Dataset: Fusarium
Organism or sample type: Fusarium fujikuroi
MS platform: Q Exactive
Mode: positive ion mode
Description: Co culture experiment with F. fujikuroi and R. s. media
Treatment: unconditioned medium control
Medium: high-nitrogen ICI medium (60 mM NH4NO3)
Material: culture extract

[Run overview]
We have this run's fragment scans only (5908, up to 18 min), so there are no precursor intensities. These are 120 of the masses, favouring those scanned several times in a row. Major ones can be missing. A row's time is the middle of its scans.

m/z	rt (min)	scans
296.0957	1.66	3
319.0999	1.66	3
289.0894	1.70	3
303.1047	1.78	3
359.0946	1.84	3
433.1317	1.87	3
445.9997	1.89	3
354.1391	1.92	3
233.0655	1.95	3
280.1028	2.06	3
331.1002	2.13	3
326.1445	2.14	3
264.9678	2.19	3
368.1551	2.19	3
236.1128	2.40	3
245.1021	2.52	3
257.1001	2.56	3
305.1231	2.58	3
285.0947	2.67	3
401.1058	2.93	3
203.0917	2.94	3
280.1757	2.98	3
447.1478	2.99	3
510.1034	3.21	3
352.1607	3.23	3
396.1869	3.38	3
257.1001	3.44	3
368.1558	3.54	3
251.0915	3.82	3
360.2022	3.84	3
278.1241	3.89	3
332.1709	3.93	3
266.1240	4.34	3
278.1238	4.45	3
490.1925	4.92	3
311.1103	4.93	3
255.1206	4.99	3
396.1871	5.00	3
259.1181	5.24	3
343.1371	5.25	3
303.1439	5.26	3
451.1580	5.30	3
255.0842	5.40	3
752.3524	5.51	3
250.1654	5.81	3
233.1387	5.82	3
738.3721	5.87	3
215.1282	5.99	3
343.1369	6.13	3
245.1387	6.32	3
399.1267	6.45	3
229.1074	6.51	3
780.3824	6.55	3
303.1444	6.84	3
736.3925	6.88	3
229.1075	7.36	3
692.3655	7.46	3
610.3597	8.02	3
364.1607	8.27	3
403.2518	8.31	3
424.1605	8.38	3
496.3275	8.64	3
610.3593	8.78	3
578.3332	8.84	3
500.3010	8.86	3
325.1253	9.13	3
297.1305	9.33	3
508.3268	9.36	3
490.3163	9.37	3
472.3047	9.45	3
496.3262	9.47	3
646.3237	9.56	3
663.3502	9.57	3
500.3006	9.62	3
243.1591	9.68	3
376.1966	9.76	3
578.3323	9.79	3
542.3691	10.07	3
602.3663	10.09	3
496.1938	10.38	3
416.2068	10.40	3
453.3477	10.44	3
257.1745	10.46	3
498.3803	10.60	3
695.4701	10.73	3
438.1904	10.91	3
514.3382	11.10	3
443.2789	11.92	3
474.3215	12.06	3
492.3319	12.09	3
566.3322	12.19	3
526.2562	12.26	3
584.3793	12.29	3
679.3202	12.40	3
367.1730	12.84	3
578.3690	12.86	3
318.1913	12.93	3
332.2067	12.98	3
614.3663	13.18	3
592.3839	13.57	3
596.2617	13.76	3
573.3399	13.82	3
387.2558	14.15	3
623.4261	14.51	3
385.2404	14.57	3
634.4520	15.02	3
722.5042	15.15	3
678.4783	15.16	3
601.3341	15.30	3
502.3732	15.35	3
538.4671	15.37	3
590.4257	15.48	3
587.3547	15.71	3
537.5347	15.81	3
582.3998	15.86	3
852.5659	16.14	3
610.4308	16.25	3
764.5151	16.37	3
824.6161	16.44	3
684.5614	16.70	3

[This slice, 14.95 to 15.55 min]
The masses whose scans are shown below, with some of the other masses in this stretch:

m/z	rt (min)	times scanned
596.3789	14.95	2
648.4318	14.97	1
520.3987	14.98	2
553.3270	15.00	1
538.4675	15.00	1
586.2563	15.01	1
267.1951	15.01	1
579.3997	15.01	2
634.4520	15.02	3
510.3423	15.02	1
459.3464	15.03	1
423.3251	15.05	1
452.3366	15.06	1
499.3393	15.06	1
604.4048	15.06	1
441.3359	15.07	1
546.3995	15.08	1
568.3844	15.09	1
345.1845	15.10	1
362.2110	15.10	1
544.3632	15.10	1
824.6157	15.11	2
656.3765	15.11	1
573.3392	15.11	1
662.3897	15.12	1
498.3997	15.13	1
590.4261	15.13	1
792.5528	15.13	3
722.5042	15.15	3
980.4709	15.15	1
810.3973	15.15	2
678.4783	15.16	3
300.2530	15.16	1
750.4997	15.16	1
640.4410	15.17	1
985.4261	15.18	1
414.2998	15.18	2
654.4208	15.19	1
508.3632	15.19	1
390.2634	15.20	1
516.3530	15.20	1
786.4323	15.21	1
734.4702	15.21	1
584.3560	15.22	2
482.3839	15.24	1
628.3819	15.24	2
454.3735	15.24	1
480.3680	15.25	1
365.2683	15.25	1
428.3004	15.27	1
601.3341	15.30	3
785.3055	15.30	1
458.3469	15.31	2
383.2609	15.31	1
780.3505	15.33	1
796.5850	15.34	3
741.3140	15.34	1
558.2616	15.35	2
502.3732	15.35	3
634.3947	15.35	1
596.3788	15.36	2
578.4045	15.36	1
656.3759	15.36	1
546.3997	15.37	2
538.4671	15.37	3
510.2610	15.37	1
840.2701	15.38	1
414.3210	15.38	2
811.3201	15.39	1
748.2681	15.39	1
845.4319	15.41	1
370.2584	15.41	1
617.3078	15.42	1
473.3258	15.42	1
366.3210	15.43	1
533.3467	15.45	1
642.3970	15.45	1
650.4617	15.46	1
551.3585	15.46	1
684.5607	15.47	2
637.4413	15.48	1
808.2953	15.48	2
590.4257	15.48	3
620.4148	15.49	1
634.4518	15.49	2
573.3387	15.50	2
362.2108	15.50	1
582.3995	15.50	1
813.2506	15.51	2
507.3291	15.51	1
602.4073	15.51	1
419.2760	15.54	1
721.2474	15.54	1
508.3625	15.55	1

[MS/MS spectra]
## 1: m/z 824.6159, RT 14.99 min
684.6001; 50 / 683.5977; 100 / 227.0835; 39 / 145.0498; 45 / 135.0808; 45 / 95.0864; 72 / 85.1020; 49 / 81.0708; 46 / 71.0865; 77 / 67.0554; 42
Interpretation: Composition C47H87NO8P+; not identified further.
Peak formulas, by exact mass: m/z 683.5977 C45H79O4+; m/z 227.0835 C11H16O3P+; m/z 145.0498 C6H9O4+; m/z 135.0808 C9H11O+; m/z 95.0864 C7H11+; m/z 85.1020 C6H13+; m/z 81.0708 C6H9+; m/z 71.0865 C5H11+; m/z 67.0554 C5H7+

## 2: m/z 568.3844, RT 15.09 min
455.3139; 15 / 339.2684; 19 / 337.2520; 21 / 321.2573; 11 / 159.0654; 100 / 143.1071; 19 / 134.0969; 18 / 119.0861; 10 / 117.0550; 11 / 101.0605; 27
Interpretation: Composition C29H55NNaO8+; not identified further. Another ion of the same compound would help confirm this.
Peak formulas, by exact mass: m/z 159.0654 C7H11O4+; m/z 143.1071 C8H15O2+; m/z 134.0969 C9H12N+; m/z 119.0861 C9H11+; m/z 117.0550 C5H9O3+; m/z 101.0605 C5H9O2+

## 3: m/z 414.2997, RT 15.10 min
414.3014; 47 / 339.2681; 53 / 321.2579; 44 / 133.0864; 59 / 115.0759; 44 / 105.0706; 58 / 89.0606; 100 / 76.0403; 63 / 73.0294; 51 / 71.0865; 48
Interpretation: Composition C26H40NO3+; not identified further. Class: Steroids and steroid derivatives. May be an in-source fragment.
Peak formulas, by exact mass: m/z 414.3014 C26H40NO3+ precursor; m/z 339.2681 C24H35O+; m/z 321.2579 C24H33+; m/z 115.0759 C6H11O2+; m/z 105.0706 C8H9+; m/z 76.0403 C2H6NO2+; m/z 73.0294 C3H5O2+; m/z 71.0865 C5H11+

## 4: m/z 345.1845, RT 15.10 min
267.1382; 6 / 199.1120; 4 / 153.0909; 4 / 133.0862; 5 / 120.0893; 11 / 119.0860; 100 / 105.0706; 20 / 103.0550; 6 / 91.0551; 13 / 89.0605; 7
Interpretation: Composition C24H25O2+; not identified further. Another ion of the same compound would help confirm this.
Peak formulas, by exact mass: m/z 267.1382 C18H19O2+; m/z 199.1120 C14H15O+; m/z 119.0860 C9H11+; m/z 105.0706 C8H9+; m/z 103.0550 C8H7+; m/z 91.0551 C7H7+

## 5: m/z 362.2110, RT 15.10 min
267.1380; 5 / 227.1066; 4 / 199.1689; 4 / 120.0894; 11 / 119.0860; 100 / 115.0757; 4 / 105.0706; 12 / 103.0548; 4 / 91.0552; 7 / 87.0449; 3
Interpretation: Likely formula C24H24O2 ([M+NH4]+, ion C24H28NO2+).
Peak formulas, by exact mass: m/z 267.1380 C18H19O2+; m/z 119.0860 C9H11+; m/z 105.0706 C8H9+; m/z 91.0552 C7H7+

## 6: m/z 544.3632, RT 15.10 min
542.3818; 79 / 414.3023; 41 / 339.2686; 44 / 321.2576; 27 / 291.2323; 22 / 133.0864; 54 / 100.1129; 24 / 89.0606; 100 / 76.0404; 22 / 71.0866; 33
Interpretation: Likely formula C32H49NO6 ([M+H]+, ion C32H50NO6+).
Peak formulas, by exact mass: m/z 414.3023 C26H40NO3+; m/z 339.2686 C24H35O+; m/z 321.2576 C24H33+; m/z 291.2323 C19H31O2+; m/z 100.1129 C6H14N+; m/z 76.0404 C2H6NO2+; m/z 71.0866 C5H11+

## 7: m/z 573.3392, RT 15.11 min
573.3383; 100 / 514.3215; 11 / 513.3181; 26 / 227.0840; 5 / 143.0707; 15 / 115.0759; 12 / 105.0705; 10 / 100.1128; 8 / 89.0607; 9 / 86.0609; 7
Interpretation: Likely formula C31H50O8 ([M+Na]+, ion C31H50NaO8+).
Peak formulas, by exact mass: m/z 573.3383 C31H50NaO8+ precursor; m/z 513.3181 C29H46NaO6+; m/z 115.0759 C6H11O2+; m/z 105.0705 C8H9+

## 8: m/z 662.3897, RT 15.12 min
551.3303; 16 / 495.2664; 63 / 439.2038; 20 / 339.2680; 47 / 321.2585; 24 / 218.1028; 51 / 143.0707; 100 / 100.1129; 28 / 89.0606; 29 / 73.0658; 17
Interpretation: Low-mass fragments fit 100.1129 C6H14N+, 89.0606 C4H9O2+, 73.0658 C4H9O+. Possible markers: 89.0606 (polyethylene glycol unit). No formula scored well. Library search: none.

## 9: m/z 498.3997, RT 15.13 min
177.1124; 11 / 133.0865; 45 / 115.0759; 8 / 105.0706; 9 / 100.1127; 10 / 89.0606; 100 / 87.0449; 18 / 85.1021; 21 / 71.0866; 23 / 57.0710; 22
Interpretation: Likely formula C25H52O8 ([M+NH4]+, ion C25H56NO8+). Class: Organooxygen compounds.
Peak formulas, by exact mass: m/z 177.1124 C8H17O4+; m/z 133.0865 C6H13O3+; m/z 115.0759 C6H11O2+; m/z 105.0706 C8H9+; m/z 89.0606 C4H9O2+; m/z 87.0449 C4H7O2+; m/z 85.1021 C6H13+; m/z 71.0866 C5H11+; m/z 57.0710 C4H9+
Possible structures for C25H52O8 [M+NH4]+ (probability): CCCCCCCCCCCOCCOCCOCCOCCOCCOCCOCCO: 47%; other: 53%

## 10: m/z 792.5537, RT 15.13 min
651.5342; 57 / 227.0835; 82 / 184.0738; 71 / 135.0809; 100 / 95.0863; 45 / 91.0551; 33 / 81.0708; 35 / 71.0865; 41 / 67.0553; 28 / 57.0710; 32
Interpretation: Composition C45H79NO8P+; not identified further.
Peak formulas, by exact mass: m/z 227.0835 C11H16O3P+; m/z 184.0738 C5H15NO4P+; m/z 135.0809 C9H11O+; m/z 95.0863 C7H11+; m/z 91.0551 C7H7+; m/z 81.0708 C6H9+; m/z 71.0865 C5H11+; m/z 67.0553 C5H7+; m/z 57.0710 C4H9+

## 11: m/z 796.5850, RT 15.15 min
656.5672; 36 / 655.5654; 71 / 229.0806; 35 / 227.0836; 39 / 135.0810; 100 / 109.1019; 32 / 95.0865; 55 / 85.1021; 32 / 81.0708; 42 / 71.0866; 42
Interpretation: Level 3: PE 40:4 | C45H82NO8P | [M+H]+. Only the total of carbons and double bonds is known.
Peak formulas, by exact mass: m/z 655.5654 C43H75O4+; m/z 227.0836 C11H16O3P+; m/z 135.0810 C9H11O+; m/z 109.1019 C8H13+; m/z 95.0865 C7H11+; m/z 85.1021 C6H13+; m/z 81.0708 C6H9+; m/z 71.0866 C5H11+

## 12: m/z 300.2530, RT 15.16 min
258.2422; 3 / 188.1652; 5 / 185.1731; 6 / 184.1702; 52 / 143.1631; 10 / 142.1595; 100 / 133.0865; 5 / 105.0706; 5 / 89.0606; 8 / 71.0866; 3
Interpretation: Likely formula C17H33NO3 ([M+H]+, ion C17H34NO3+).
Peak formulas, by exact mass: m/z 188.1652 C10H22NO2+; m/z 184.1702 C11H22NO+; m/z 142.1595 C9H20N+; m/z 105.0706 C8H9+

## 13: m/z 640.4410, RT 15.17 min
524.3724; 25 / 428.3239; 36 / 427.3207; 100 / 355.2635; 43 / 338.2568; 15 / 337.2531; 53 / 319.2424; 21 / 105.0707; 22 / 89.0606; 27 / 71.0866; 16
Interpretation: Best ion formula, uncertain: C35H62NO9+.
Peak formulas, by exact mass: m/z 337.2531 C24H33O+; m/z 319.2424 C24H31+; m/z 105.0707 C8H9+; m/z 71.0866 C5H11+

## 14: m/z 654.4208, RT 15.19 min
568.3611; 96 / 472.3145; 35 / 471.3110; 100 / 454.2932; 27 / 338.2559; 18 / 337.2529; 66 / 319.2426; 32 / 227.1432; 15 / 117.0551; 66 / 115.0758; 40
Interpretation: Low-mass fragments fit 117.0551 C5H9O3+. No formula scored well. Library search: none.

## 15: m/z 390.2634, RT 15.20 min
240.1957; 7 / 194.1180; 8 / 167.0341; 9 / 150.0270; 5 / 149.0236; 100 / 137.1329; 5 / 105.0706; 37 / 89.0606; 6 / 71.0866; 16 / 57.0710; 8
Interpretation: Best ion formula, uncertain: C23H36NO4+.
Peak formulas, by exact mass: m/z 240.1957 C14H26NO2+; m/z 194.1180 C11H16NO2+; m/z 167.0341 C8H7O4+; m/z 149.0236 C8H5O3+; m/z 137.1329 C10H17+; m/z 105.0706 C8H9+; m/z 71.0866 C5H11+; m/z 57.0710 C4H9+

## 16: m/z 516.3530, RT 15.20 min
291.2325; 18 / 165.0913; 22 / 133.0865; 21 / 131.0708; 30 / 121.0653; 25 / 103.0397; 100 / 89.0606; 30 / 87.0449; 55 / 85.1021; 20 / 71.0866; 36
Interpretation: [M+NH4]+ of C27H46O8; a weak lead is CCCCCCCCCc1ccc(OCCOCCOCCOCCOCCOCC(=O)O)cc1 or something close to it.
Peak formulas, by exact mass: m/z 291.2325 C19H31O2+; m/z 165.0913 C10H13O2+; m/z 131.0708 C6H11O3+; m/z 121.0653 C8H9O+; m/z 103.0397 C4H7O3+; m/z 87.0449 C4H7O2+; m/z 85.1021 C6H13+; m/z 71.0866 C5H11+
Possible structures for C27H46O8 [M+NH4]+ (probability): CCCCCCCCCc1ccc(OCCOCCOCCOCCOCCOCC(=O)O)cc1: 34%; CCCCCCC(C)(C)c1ccc(OCCOCCOCCOCCOCCOCC(=O)O)cc1 (in silico): 3%; other: 63%

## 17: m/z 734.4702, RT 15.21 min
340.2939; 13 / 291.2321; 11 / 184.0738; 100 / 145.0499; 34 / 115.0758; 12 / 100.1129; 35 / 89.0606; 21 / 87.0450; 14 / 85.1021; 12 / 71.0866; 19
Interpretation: Low-mass fragments fit 115.0758 C6H11O2+, 100.1129 C6H14N+, 89.0606 C4H9O2+, 87.0450 C4H7O2+, 85.1021 C6H13+, 71.0866 C5H11+. Possible markers: 89.0606 (polyethylene glycol unit). No formula scored well. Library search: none.

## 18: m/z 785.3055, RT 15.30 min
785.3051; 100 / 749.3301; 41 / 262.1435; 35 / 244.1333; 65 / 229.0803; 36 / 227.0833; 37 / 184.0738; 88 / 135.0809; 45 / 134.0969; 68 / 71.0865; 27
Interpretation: Neutral losses: HCl to 749.3301. Low-mass fragments fit 134.0969 C9H12N+, 71.0865 C5H11+. No formula scored well. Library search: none.

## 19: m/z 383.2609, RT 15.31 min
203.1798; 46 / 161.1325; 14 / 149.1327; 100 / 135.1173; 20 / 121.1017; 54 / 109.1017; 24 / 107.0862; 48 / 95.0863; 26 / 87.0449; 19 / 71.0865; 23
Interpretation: Formula candidates: C22H39O3S+, score 0.86. If C22H39O3S+: fragment formulas: 203.1798 C15H23+, 161.1325 C12H17+, 149.1327 C11H17+, 135.1173 C10H15+, 121.1017 C9H13+, 109.1017 C8H13+, 107.0862 C8H11+, 95.0863 C7H11+, 87.0449 C4H7O2+, 71.0865 C5H11+. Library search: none.

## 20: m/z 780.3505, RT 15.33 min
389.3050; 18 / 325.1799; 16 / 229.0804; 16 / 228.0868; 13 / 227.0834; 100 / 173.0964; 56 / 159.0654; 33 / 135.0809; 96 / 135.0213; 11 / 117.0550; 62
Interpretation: Low-mass fragments fit 117.0550 C5H9O3+. No formula scored well. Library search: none.

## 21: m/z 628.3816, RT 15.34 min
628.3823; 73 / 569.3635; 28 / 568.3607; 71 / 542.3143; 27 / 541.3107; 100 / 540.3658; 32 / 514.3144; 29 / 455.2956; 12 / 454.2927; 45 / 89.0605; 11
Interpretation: Likely formula C34H55NO8 ([M+Na]+, ion C34H55NNaO8+).

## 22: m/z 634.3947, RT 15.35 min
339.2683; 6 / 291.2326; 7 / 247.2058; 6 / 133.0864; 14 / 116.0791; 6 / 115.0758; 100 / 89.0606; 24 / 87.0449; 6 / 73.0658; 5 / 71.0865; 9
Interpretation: Best ion formula, uncertain: C35H56NO9+.
Peak formulas, by exact mass: m/z 339.2683 C24H35O+; m/z 291.2326 C19H31O2+; m/z 247.2058 C17H27O+; m/z 115.0758 C6H11O2+; m/z 87.0449 C4H7O2+; m/z 73.0658 C4H9O+; m/z 71.0865 C5H11+

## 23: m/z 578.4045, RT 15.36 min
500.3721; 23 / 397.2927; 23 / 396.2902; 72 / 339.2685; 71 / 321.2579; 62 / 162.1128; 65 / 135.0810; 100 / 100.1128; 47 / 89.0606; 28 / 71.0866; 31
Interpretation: Low-mass fragments fit 100.1128 C6H14N+, 89.0606 C4H9O2+, 71.0866 C5H11+. Possible markers: 89.0606 (polyethylene glycol unit). No formula scored well. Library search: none.

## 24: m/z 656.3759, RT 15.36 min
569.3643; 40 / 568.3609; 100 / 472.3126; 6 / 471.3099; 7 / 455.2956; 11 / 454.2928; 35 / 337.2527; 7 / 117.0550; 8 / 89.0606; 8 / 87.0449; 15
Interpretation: Low-mass fragments fit 117.0550 C5H9O3+, 89.0606 C4H9O2+, 87.0449 C4H7O2+. No formula scored well. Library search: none.

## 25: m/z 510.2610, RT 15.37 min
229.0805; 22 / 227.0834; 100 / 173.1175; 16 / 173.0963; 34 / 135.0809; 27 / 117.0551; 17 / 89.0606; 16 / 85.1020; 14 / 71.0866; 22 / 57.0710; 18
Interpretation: Low-mass fragments fit 117.0551 C5H9O3+, 89.0606 C4H9O2+, 85.1020 C6H13+, 71.0866 C5H11+, 57.0710 C4H9+. Possible markers: 89.0606 (polyethylene glycol unit). No formula scored well. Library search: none.

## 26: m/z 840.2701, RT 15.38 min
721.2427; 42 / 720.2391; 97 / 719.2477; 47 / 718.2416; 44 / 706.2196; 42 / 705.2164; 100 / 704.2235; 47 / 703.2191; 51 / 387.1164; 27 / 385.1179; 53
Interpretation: No formula scored well. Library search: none.

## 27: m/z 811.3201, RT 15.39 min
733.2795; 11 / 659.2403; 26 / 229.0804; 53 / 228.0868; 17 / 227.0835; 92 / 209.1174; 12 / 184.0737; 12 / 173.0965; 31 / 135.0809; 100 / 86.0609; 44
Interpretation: Neutral losses: C6H6 to 733.2795. Low-mass fragments fit 86.0609 C4H8NO+. No formula scored well. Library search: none.

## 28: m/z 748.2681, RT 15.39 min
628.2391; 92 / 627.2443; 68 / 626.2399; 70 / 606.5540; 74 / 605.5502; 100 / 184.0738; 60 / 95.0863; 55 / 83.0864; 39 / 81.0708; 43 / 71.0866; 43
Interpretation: Low-mass fragments fit 95.0863 C7H11+, 83.0864 C6H11+, 81.0708 C6H9+, 71.0866 C5H11+. No formula scored well. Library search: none.

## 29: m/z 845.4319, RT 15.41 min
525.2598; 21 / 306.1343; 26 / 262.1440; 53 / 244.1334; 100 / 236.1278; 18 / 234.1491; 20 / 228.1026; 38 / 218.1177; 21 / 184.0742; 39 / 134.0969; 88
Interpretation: Low-mass fragments fit 134.0969 C9H12N+. No formula scored well. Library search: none.

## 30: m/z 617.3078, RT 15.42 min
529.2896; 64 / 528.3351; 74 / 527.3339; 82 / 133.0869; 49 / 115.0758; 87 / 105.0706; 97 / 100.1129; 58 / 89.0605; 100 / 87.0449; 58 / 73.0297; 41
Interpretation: Low-mass fragments fit 133.0869 C6H13O3+, 105.0706 C8H9+, 100.1129 C6H14N+, 89.0605 C4H9O2+, 87.0449 C4H7O2+. Possible markers: 133.0869 (polyethylene glycol unit), 89.0605 (polyethylene glycol unit). No formula scored well. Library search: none.

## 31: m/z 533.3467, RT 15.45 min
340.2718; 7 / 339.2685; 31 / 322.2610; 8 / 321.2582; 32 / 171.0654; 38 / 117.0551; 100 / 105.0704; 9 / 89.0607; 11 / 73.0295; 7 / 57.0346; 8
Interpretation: Low-mass fragments fit 117.0551 C5H9O3+, 105.0704 C8H9+, 89.0607 C4H9O2+, 73.0295 C3H5O2+. No formula scored well. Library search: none.

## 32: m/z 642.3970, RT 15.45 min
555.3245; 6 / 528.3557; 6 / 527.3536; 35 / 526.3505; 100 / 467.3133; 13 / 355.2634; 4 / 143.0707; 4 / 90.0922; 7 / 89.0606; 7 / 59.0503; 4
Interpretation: Best ion formula, uncertain: C35H57NNaO8+. Another ion of the same compound would help confirm this.
Peak formulas, by exact mass: m/z 526.3505 C30H49NNaO5+; m/z 467.3133 C28H44NaO4+; m/z 90.0922 C4H12NO+

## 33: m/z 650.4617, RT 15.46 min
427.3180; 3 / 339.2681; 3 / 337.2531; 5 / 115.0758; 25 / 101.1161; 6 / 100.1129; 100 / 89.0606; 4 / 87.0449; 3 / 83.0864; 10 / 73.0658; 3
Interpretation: Low-mass fragments fit 100.1129 C6H14N+, 83.0864 C6H11+. No formula scored well. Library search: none.

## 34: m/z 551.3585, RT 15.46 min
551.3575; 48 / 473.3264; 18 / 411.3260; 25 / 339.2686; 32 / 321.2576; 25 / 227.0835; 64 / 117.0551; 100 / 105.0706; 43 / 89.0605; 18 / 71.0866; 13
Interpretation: Best ion formula, uncertain: C31H51O8+. Another ion of the same compound would help confirm this.
Peak formulas, by exact mass: m/z 551.3575 C31H51O8+ precursor; m/z 473.3264 C29H45O5+; m/z 411.3260 C28H43O2+; m/z 339.2686 C24H35O+; m/z 117.0551 C5H9O3+; m/z 105.0706 C8H9+; m/z 71.0866 C5H11+

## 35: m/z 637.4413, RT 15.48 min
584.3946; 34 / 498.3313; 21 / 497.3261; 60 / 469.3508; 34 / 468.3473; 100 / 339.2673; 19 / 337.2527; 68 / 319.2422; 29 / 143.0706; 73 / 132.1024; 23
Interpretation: Best ion formula, uncertain: C35H61N2O8+.
Peak formulas, by exact mass: m/z 584.3946 C35H54NO6+; m/z 497.3261 C26H45N2O7+; m/z 468.3473 C27H48O6+•; m/z 339.2673 C19H35N2O3+; m/z 337.2527 C24H33O+; m/z 319.2422 C24H31+; m/z 132.1024 C6H14NO2+
Possible structures for C35H60N2O8 [M+H]+ (probability): CC(CCC(=O)NC(CCCCNC(=O)OC(C)(C)C)C(=O)O)C1CCC2C3C(O)CC4CC(O)CCC4(C)C3CC(O)C12C: 15%; other: 85%

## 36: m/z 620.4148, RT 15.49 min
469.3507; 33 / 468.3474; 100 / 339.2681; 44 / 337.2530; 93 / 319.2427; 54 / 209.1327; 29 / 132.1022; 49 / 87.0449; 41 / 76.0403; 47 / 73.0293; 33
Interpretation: Best ion formula, uncertain: C35H58NO8+.
Peak formulas, by exact mass: m/z 468.3474 C30H46NO3+; m/z 339.2681 C24H35O+; m/z 337.2530 C24H33O+; m/z 319.2427 C24H31+; m/z 209.1327 C16H17+; m/z 132.1022 C6H14NO2+; m/z 87.0449 C4H7O2+; m/z 76.0403 C2H6NO2+; m/z 73.0293 C3H5O2+

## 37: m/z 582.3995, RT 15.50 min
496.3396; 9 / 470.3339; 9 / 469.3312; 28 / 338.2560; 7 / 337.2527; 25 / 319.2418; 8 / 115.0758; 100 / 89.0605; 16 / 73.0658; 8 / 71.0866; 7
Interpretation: Likely formula C32H52O8 ([M+NH4]+, ion C32H56NO8+). Another ion of the same compound would help confirm this.
Peak formulas, by exact mass: m/z 469.3312 C30H45O4+; m/z 319.2418 C24H31+; m/z 115.0758 C6H11O2+; m/z 73.0658 C4H9O+; m/z 71.0866 C5H11+

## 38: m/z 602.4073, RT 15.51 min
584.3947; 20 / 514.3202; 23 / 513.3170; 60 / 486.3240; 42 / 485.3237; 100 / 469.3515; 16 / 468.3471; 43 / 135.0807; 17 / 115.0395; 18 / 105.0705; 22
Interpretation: Low-mass fragments fit 115.0395 C5H7O3+, 105.0705 C8H9+. No formula scored well. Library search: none.

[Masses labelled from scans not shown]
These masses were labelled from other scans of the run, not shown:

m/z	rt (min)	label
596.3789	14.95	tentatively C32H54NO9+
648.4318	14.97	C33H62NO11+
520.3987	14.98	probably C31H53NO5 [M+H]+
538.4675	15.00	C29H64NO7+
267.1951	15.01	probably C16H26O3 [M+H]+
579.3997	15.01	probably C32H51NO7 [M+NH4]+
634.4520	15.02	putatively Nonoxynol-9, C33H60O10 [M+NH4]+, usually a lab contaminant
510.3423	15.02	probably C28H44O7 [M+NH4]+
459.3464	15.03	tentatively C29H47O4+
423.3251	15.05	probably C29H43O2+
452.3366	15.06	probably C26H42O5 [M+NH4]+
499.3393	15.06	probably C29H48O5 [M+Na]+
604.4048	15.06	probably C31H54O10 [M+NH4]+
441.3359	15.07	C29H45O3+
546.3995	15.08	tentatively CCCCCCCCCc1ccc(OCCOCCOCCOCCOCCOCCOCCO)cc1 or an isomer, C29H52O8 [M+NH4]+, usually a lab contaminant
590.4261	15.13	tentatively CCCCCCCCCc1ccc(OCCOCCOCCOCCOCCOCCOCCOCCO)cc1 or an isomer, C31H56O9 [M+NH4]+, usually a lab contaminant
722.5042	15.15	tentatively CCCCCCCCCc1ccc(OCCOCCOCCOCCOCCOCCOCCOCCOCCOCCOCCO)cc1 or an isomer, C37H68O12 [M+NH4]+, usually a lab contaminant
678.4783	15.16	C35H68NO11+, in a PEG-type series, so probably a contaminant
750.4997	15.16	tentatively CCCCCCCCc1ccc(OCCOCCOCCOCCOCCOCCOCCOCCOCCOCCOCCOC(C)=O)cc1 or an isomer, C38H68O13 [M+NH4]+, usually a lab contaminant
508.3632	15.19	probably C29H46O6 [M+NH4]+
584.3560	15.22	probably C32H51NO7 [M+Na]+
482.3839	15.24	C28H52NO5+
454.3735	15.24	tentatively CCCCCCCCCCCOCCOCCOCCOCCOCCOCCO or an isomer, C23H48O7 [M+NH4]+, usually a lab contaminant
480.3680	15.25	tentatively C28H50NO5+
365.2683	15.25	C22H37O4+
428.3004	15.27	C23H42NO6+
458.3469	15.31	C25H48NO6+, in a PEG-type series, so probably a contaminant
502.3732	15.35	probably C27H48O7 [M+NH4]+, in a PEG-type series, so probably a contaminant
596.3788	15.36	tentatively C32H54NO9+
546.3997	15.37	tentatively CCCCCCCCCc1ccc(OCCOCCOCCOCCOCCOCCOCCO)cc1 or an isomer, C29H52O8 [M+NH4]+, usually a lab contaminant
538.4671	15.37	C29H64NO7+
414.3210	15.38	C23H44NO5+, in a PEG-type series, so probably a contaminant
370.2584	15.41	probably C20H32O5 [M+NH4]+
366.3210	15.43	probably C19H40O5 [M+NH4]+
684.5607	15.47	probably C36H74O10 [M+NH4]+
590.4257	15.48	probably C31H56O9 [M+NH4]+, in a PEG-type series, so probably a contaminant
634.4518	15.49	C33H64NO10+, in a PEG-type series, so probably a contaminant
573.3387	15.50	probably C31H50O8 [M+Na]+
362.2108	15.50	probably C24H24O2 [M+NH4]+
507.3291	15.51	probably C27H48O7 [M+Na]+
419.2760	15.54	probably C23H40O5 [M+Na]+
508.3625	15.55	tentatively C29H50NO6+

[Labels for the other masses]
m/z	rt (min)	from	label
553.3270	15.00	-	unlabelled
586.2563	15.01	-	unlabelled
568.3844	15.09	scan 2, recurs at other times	probably C29H55NNaO8+ (perhaps background, or a peak's tail)
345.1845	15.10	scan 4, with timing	probably [M+H]+ of the molecule that gives 362.2110 (C24H24O2)
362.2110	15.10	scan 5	probably C24H24O2 [M+NH4]+
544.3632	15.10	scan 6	probably C32H49NO6 [M+H]+
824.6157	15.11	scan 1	C47H87NO8P+
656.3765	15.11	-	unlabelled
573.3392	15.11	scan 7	probably C31H50O8 [M+Na]+
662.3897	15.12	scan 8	unlabelled
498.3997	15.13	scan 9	probably C25H52O8 [M+NH4]+
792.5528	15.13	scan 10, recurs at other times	C45H79NO8P+ (perhaps background, or a peak's tail)
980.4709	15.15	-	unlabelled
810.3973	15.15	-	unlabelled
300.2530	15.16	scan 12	probably C17H33NO3 [M+H]+
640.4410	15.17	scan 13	tentatively C35H62NO9+
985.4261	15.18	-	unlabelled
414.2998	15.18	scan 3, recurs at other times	C26H40NO3+ (perhaps background, or a peak's tail)
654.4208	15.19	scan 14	unlabelled
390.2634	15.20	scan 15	tentatively C23H36NO4+
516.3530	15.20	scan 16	tentatively CCCCCCCCCc1ccc(OCCOCCOCCOCCOCCOCC(=O)O)cc1 or an isomer, C27H46O8 [M+NH4]+, usually a lab contaminant
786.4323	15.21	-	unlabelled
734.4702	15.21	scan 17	unlabelled
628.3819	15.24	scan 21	probably C34H55NO8 [M+Na]+
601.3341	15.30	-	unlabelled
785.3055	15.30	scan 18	unlabelled
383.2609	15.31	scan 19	unlabelled
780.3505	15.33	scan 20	unlabelled
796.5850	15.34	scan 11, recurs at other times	PE 40:4, C45H82NO8P [M+H]+ (perhaps background, or a peak's tail)
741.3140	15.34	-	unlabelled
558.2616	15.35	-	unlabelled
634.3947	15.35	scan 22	tentatively C35H56NO9+
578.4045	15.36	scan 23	unlabelled
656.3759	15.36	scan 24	unlabelled
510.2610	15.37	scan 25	unlabelled
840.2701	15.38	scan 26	unlabelled
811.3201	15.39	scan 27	unlabelled
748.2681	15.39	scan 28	unlabelled
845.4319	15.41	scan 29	unlabelled
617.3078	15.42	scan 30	unlabelled
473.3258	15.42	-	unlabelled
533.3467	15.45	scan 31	unlabelled
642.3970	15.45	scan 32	tentatively C35H57NNaO8+
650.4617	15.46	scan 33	unlabelled
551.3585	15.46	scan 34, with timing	probably [M+H]+ of the molecule that gives 573.3387 (C31H50O8)
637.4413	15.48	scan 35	tentatively C35H61N2O8+
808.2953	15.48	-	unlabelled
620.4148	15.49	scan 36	tentatively C35H58NO8+
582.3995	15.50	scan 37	probably C32H52O8 [M+NH4]+
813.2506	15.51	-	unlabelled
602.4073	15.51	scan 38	unlabelled
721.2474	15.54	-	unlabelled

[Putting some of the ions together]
- At 15.10 min, 2 masses probably come from one molecule, C24H24O2: 362.2110 [M+NH4]+ and 345.1845 [M+H]+.
- At 15.50 min, 2 masses probably come from one molecule, C31H50O8: 573.3387 [M+Na]+ and 551.3585 [M+H]+.